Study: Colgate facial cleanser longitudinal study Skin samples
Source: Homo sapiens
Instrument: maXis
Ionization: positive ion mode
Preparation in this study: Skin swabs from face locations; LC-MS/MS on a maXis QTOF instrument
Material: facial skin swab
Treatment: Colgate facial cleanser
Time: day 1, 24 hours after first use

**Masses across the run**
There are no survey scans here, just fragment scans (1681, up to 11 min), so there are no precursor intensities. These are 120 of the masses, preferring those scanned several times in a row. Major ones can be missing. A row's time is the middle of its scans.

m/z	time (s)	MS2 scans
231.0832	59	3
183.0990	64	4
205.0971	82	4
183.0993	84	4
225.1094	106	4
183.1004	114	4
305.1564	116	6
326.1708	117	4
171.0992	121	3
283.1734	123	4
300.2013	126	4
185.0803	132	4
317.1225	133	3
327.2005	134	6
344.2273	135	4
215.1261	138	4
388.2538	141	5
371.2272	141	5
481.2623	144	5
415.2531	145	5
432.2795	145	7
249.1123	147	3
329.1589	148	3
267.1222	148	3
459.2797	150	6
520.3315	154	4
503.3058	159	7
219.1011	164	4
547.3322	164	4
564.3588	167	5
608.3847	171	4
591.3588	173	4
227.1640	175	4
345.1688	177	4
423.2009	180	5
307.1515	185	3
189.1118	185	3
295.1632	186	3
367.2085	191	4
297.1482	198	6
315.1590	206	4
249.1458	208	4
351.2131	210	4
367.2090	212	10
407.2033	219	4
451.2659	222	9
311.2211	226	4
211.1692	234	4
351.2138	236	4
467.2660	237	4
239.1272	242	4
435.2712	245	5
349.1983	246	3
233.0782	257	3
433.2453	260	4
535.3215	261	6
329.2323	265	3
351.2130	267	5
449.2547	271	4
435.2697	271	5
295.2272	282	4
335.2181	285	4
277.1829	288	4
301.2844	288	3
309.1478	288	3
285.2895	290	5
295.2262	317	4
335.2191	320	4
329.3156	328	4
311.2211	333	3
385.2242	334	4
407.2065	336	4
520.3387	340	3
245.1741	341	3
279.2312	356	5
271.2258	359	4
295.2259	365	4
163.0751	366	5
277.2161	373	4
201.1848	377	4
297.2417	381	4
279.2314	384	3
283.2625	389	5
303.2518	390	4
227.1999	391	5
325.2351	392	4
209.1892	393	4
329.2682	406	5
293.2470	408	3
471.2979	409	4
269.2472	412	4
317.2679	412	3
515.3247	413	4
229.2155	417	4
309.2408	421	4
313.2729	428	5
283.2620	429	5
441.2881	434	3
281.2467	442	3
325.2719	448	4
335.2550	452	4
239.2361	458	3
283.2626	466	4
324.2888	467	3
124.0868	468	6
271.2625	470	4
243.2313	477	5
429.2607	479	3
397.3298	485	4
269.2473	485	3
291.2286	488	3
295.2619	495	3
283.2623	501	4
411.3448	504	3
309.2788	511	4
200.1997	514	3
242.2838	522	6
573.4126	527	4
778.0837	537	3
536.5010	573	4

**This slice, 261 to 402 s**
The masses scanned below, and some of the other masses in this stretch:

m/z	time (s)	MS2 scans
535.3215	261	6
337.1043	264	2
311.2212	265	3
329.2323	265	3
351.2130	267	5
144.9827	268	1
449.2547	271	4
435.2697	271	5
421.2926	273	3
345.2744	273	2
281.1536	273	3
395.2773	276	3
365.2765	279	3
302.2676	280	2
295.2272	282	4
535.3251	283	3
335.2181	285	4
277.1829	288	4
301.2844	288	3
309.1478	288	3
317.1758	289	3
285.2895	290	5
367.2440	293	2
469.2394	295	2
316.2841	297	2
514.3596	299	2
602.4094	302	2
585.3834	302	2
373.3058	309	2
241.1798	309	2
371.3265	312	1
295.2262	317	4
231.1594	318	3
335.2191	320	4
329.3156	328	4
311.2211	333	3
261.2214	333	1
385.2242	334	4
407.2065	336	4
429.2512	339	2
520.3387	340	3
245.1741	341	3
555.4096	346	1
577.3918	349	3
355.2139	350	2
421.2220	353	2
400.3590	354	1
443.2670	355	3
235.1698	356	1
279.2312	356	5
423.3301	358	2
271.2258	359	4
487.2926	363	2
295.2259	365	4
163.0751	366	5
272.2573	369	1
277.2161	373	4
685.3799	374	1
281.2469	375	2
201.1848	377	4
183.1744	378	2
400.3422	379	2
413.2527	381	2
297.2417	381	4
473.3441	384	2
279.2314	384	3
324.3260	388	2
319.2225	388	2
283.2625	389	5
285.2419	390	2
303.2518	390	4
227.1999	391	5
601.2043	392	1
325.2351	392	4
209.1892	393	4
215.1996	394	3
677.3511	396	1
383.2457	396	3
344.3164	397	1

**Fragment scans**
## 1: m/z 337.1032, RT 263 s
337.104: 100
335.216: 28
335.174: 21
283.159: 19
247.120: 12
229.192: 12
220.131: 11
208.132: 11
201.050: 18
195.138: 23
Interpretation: Ion formula probably C18H18NaO5+. Another ion of the same compound would help confirm this.

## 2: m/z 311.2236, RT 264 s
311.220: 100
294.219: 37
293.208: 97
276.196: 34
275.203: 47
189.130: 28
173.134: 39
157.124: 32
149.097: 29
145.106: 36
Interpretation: Losses from the precursor: 2 H2O to 275.203. The ion is C18H31O4+. This scan alone may not settle the call. Some main peaks are unassigned, so the spectrum may be mixed.

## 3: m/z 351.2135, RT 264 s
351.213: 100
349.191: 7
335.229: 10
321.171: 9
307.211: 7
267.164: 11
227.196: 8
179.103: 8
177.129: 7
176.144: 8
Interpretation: Ion formula probably C20H31O5+. This scan alone may not settle the call.

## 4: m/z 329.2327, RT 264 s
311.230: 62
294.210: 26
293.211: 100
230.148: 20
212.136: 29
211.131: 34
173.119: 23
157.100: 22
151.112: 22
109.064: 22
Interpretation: Losses from the precursor: 2 H2O to 293.211. Ion formula probably C18H33O5+.

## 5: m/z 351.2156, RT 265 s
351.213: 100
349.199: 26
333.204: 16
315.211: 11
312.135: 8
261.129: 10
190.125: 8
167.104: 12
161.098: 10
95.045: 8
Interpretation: Losses from the precursor: H2O to 333.204. Ion formula probably C20H31O5+. This scan alone may not settle the call.

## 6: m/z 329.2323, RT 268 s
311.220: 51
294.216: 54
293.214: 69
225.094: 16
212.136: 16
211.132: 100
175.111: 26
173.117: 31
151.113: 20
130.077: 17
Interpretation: Losses from the precursor: H2O to 311.220. Peaks explained: 311.220 C18H31O4+, 211.132 C12H19O3+, 175.111 C12H15O+, 173.117 C9H17O3+. Ion formula probably C18H33O5+. (p = 0.84)

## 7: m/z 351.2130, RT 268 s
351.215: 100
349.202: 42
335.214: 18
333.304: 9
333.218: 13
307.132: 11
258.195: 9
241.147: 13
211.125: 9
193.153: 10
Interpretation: Ion formula probably C20H31O5+. This scan alone may not settle the call.

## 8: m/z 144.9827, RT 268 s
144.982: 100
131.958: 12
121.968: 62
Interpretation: Ion formula probably C5H2N2NaS+. This scan alone may not settle the call.

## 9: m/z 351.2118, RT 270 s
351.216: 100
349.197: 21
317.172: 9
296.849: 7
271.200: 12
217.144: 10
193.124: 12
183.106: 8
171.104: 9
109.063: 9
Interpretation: Ion formula probably C18H32NaO5+. Another ion of the same compound would help confirm this.

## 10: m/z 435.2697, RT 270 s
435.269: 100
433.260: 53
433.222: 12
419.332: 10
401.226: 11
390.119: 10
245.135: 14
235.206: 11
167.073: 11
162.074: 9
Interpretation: Ion formula probably C25H39O6+. This scan alone may not settle the call.

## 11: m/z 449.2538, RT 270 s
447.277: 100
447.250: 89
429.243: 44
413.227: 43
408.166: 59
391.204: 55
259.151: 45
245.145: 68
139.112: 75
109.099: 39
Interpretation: Small ions: 139.112 C9H15O+.

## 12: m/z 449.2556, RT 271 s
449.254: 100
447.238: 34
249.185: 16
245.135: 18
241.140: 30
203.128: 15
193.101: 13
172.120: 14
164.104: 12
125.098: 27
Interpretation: Ion formula probably C20H42NaO7S+. This spectrum alone may not be enough to confirm it.

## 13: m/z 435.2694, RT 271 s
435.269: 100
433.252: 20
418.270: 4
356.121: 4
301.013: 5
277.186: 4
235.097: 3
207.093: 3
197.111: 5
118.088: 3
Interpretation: Ion formula probably C25H39O6+. This scan alone may not settle the call.

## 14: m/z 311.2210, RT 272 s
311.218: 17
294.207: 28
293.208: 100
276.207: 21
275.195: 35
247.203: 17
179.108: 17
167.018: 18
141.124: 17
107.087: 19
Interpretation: Likely formula C18H30O4 ([M+H]+, ion C18H31O4+).

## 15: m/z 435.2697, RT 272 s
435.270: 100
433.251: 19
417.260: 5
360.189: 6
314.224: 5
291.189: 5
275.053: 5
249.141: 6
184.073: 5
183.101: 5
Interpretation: Losses from the precursor: H2O to 417.260. Ion formula probably C23H40NaO6+.

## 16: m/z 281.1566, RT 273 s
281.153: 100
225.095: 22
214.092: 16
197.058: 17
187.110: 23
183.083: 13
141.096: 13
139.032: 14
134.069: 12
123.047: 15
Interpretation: Losses from the precursor: C4H8 to 225.095.

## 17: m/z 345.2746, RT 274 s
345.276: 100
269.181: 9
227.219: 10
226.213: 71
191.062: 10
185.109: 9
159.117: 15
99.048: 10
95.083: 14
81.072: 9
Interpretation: Ion formula probably C18H37N2O4+.

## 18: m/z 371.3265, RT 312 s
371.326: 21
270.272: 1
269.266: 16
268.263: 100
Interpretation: Ion formula probably C21H43N2O3+. (p = 0.77)

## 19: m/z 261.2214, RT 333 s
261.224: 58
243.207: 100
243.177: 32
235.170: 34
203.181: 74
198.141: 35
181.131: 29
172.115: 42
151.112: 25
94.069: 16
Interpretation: Ion formula probably C18H29O+. This scan alone may not settle the call.

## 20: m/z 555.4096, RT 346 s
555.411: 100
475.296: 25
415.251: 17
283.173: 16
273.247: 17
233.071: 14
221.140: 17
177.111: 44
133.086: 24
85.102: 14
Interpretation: Ion formula probably C28H59O10+. This scan alone may not settle the call.

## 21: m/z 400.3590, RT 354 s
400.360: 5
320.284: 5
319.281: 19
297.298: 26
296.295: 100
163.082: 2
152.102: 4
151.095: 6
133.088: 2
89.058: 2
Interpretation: [M+H]+ of C23H46N2O3; a weak lead is pendecamaine, CCCCCCCCCCCCCCCC(=O)NCCC[N+](C)(C)CC(=O)[O-] or something close to it. What was isolated is the M+1 isotope of that ion. (p = 0.51)

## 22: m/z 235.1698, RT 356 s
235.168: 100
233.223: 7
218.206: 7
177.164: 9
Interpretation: Ion formula probably C15H23O2+.

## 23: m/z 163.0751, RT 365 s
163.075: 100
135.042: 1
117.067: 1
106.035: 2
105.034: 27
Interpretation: The ion is C10H11O2+. (p = 1.00).
Chance of each structure: Allyl benzoate, C=CCOC(=O)c1ccccc1 as [M+H]+ 0.38 | Benzoylacetone, CC(=O)CC(=O)c1ccccc1 as [M+H]+ 0.11 | 3-hydroxypropyl benzoate, O=C(OCCCO)c1ccccc1 as [M+H-H2O]+ 0.06 | none of these 0.45

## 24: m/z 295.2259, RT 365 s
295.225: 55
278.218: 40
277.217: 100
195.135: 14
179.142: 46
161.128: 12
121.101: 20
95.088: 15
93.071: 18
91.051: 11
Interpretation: The ion is C18H31O3+. (p = 1.00)

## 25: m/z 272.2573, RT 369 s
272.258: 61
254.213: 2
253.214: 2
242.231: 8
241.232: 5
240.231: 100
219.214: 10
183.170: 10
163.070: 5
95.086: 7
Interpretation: Losses from the precursor: CH4O to 240.231. Ion formula probably C16H34NO2+. This scan alone may not settle the call. (p = 0.79).
Chance of each structure for C16H33NO2 [M+H]+: N-(3-methoxypropyl)dodecanamide, CCCCCCCCCCCC(=O)NCCCOC 0.25 | none of these 0.75

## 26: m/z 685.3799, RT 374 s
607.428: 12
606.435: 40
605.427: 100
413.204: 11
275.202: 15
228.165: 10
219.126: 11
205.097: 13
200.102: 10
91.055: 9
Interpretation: Ion formula probably C30H62NaO13S+. This scan alone may not settle the call.

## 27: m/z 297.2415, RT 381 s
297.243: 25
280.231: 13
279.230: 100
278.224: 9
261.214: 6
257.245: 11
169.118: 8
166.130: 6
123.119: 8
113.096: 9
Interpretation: Likely formula C18H32O3 ([M+H]+, ion C18H33O3+). (p = 0.90)

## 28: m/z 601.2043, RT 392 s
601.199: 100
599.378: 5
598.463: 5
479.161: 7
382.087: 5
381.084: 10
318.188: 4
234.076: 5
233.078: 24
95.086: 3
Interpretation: Small ions: 95.086 C7H11+.

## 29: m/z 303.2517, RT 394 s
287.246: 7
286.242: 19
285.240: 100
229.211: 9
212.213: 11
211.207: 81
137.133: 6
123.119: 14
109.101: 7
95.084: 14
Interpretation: Neutral losses: H2O (water) to 285.240. Level 3: C17H34O4 | [M+H]+ | MG 14:0 or isomer. The spectrum gives chain length, not branching or attachment site.

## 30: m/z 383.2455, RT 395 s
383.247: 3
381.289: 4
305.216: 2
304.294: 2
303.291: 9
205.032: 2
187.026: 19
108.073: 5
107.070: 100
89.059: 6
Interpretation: [M+H]+ of C18H38O6S; a weak lead is 2-(2-tetradecoxyethoxy)ethyl hydrogen sulfate, CCCCCCCCCCCCCCOCCOCCOS(=O)(=O)O or something close to it. This scan alone may not settle the call. (p = 0.60)

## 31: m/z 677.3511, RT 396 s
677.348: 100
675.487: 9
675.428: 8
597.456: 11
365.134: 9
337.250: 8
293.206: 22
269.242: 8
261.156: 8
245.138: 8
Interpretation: No annotation.

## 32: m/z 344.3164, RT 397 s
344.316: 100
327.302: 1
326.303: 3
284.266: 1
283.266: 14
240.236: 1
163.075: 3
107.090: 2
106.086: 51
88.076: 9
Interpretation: The ion is C20H42NO3+. This scan alone may not settle the call. (p = 0.93).
Chance of each structure for C20H41NO3 [M+H]+: N,N-bis(2-hydroxyethyl)hexadecanamide, CCCCCCCCCCCCCCCC(=O)N(CCO)CCO 0.06 | N-[2-(2-hydroxyethoxy)ethyl]hexadecanamide, CCCCCCCCCCCCCCCC(=O)NCCOCCO 0.04 | none of these 0.90

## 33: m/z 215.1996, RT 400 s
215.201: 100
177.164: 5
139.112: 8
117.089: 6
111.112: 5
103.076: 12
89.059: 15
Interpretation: Likely formula C13H26O2 ([M+H]+, ion C13H27O2+). (p = 0.98)

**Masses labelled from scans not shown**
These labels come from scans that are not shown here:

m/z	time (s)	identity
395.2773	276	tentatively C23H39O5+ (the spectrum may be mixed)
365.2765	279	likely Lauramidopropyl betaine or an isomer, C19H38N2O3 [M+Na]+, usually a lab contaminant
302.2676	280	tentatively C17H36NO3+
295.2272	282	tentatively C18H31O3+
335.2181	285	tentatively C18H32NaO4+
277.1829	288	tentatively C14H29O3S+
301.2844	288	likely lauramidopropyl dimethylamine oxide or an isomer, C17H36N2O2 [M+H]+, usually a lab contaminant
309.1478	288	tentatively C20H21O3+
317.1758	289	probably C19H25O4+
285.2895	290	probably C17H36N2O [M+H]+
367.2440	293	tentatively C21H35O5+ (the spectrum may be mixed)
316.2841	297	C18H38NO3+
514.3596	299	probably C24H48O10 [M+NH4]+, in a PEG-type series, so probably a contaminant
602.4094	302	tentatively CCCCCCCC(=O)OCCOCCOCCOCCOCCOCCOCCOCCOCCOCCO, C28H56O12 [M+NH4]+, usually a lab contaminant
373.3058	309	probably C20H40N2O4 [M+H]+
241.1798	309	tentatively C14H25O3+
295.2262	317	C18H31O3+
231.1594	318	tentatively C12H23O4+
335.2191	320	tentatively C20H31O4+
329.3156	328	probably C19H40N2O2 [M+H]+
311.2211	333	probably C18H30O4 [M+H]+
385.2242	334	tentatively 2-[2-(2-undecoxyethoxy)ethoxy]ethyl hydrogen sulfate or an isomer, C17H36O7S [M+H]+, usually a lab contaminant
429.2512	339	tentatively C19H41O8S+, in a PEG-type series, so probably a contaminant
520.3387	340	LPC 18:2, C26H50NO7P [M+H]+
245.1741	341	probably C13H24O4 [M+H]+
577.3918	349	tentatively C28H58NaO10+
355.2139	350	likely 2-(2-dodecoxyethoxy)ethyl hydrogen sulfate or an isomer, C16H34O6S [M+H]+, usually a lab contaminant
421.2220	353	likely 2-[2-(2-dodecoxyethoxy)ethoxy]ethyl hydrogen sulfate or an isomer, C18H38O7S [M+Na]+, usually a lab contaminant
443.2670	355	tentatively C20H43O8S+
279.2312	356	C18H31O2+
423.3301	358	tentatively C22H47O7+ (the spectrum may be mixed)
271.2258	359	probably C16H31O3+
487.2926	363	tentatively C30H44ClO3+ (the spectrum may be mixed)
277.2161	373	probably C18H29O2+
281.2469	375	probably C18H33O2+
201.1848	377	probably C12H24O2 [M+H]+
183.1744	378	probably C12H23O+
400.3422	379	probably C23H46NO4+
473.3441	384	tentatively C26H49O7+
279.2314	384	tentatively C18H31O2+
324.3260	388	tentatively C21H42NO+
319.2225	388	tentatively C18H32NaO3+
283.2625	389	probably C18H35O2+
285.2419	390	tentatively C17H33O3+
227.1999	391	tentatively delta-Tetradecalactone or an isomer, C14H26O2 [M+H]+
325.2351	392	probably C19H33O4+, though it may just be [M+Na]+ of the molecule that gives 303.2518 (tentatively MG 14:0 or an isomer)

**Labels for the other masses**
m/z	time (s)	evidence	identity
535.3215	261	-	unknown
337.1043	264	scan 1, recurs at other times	tentatively C18H18NaO5+ (perhaps background, or a peak's tail)
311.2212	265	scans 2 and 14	probably C18H30O4 [M+H]+
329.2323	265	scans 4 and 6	tentatively C18H33O5+
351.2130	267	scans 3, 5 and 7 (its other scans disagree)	tentatively C20H31O5+
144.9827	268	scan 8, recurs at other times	tentatively C5H2N2NaS+ (perhaps background, or a peak's tail)
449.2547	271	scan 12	tentatively C20H42NaO7S+
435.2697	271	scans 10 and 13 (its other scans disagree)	tentatively C25H39O6+
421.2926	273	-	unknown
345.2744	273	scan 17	tentatively C18H37N2O4+
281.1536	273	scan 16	unknown
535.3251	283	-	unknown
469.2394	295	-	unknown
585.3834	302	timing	probably [M+H]+ of the molecule that gives 602.4094 (tentatively CCCCCCCC(=O)OCCOCCOCCOCCOCCOCCOCCOCCOCCOCCO), usually a lab contaminant
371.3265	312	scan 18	tentatively C21H43N2O3+
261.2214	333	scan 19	tentatively C18H29O+
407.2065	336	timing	probably [M+Na]+ of the molecule that gives 385.2242 (C17H36O7S), usually a lab contaminant
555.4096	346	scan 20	tentatively C28H59O10+
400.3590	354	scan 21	perhaps an isotope peak of C23H47N2O3+
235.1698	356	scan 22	tentatively C15H23O2+
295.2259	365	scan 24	C18H31O3+
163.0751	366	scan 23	C10H11O2+
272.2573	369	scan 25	tentatively C16H34NO2+
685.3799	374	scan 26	tentatively C30H62NaO13S+
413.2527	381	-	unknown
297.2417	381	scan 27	probably C18H32O3 [M+H]+
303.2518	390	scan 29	tentatively MG 14:0 or an isomer, C17H34O4 [M+H]+
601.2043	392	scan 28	unknown
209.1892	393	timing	probably [M+H-H2O]+ of the molecule that gives 227.1999 (tentatively delta-Tetradecalactone or an isomer)
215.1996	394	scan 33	probably C13H26O2 [M+H]+
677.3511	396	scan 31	unknown
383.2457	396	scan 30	tentatively 2-(2-tetradecoxyethoxy)ethyl hydrogen sulfate or an isomer, C18H38O6S [M+H]+, usually a lab contaminant
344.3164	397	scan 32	probably C20H42NO3+

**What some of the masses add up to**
- At 302 s, 2 masses probably come from one molecule, tentatively CCCCCCCC(=O)OCCOCCOCCOCCOCCOCCOCCOCCOCCOCCO (C28H56O12), usually a lab contaminant: 602.4094 [M+NH4]+ and 585.3834 [M+H]+.
- At 334 s, 2 masses probably come from one molecule, tentatively 2-[2-(2-undecoxyethoxy)ethoxy]ethyl hydrogen sulfate or an isomer (C17H36O7S), usually a lab contaminant: 385.2242 [M+H]+ and 407.2065 [M+Na]+.
- At 391 s, 2 masses probably come from one molecule, tentatively delta-Tetradecalactone or an isomer (C14H26O2): 227.1999 [M+H]+ and 209.1892 [M+H-H2O]+.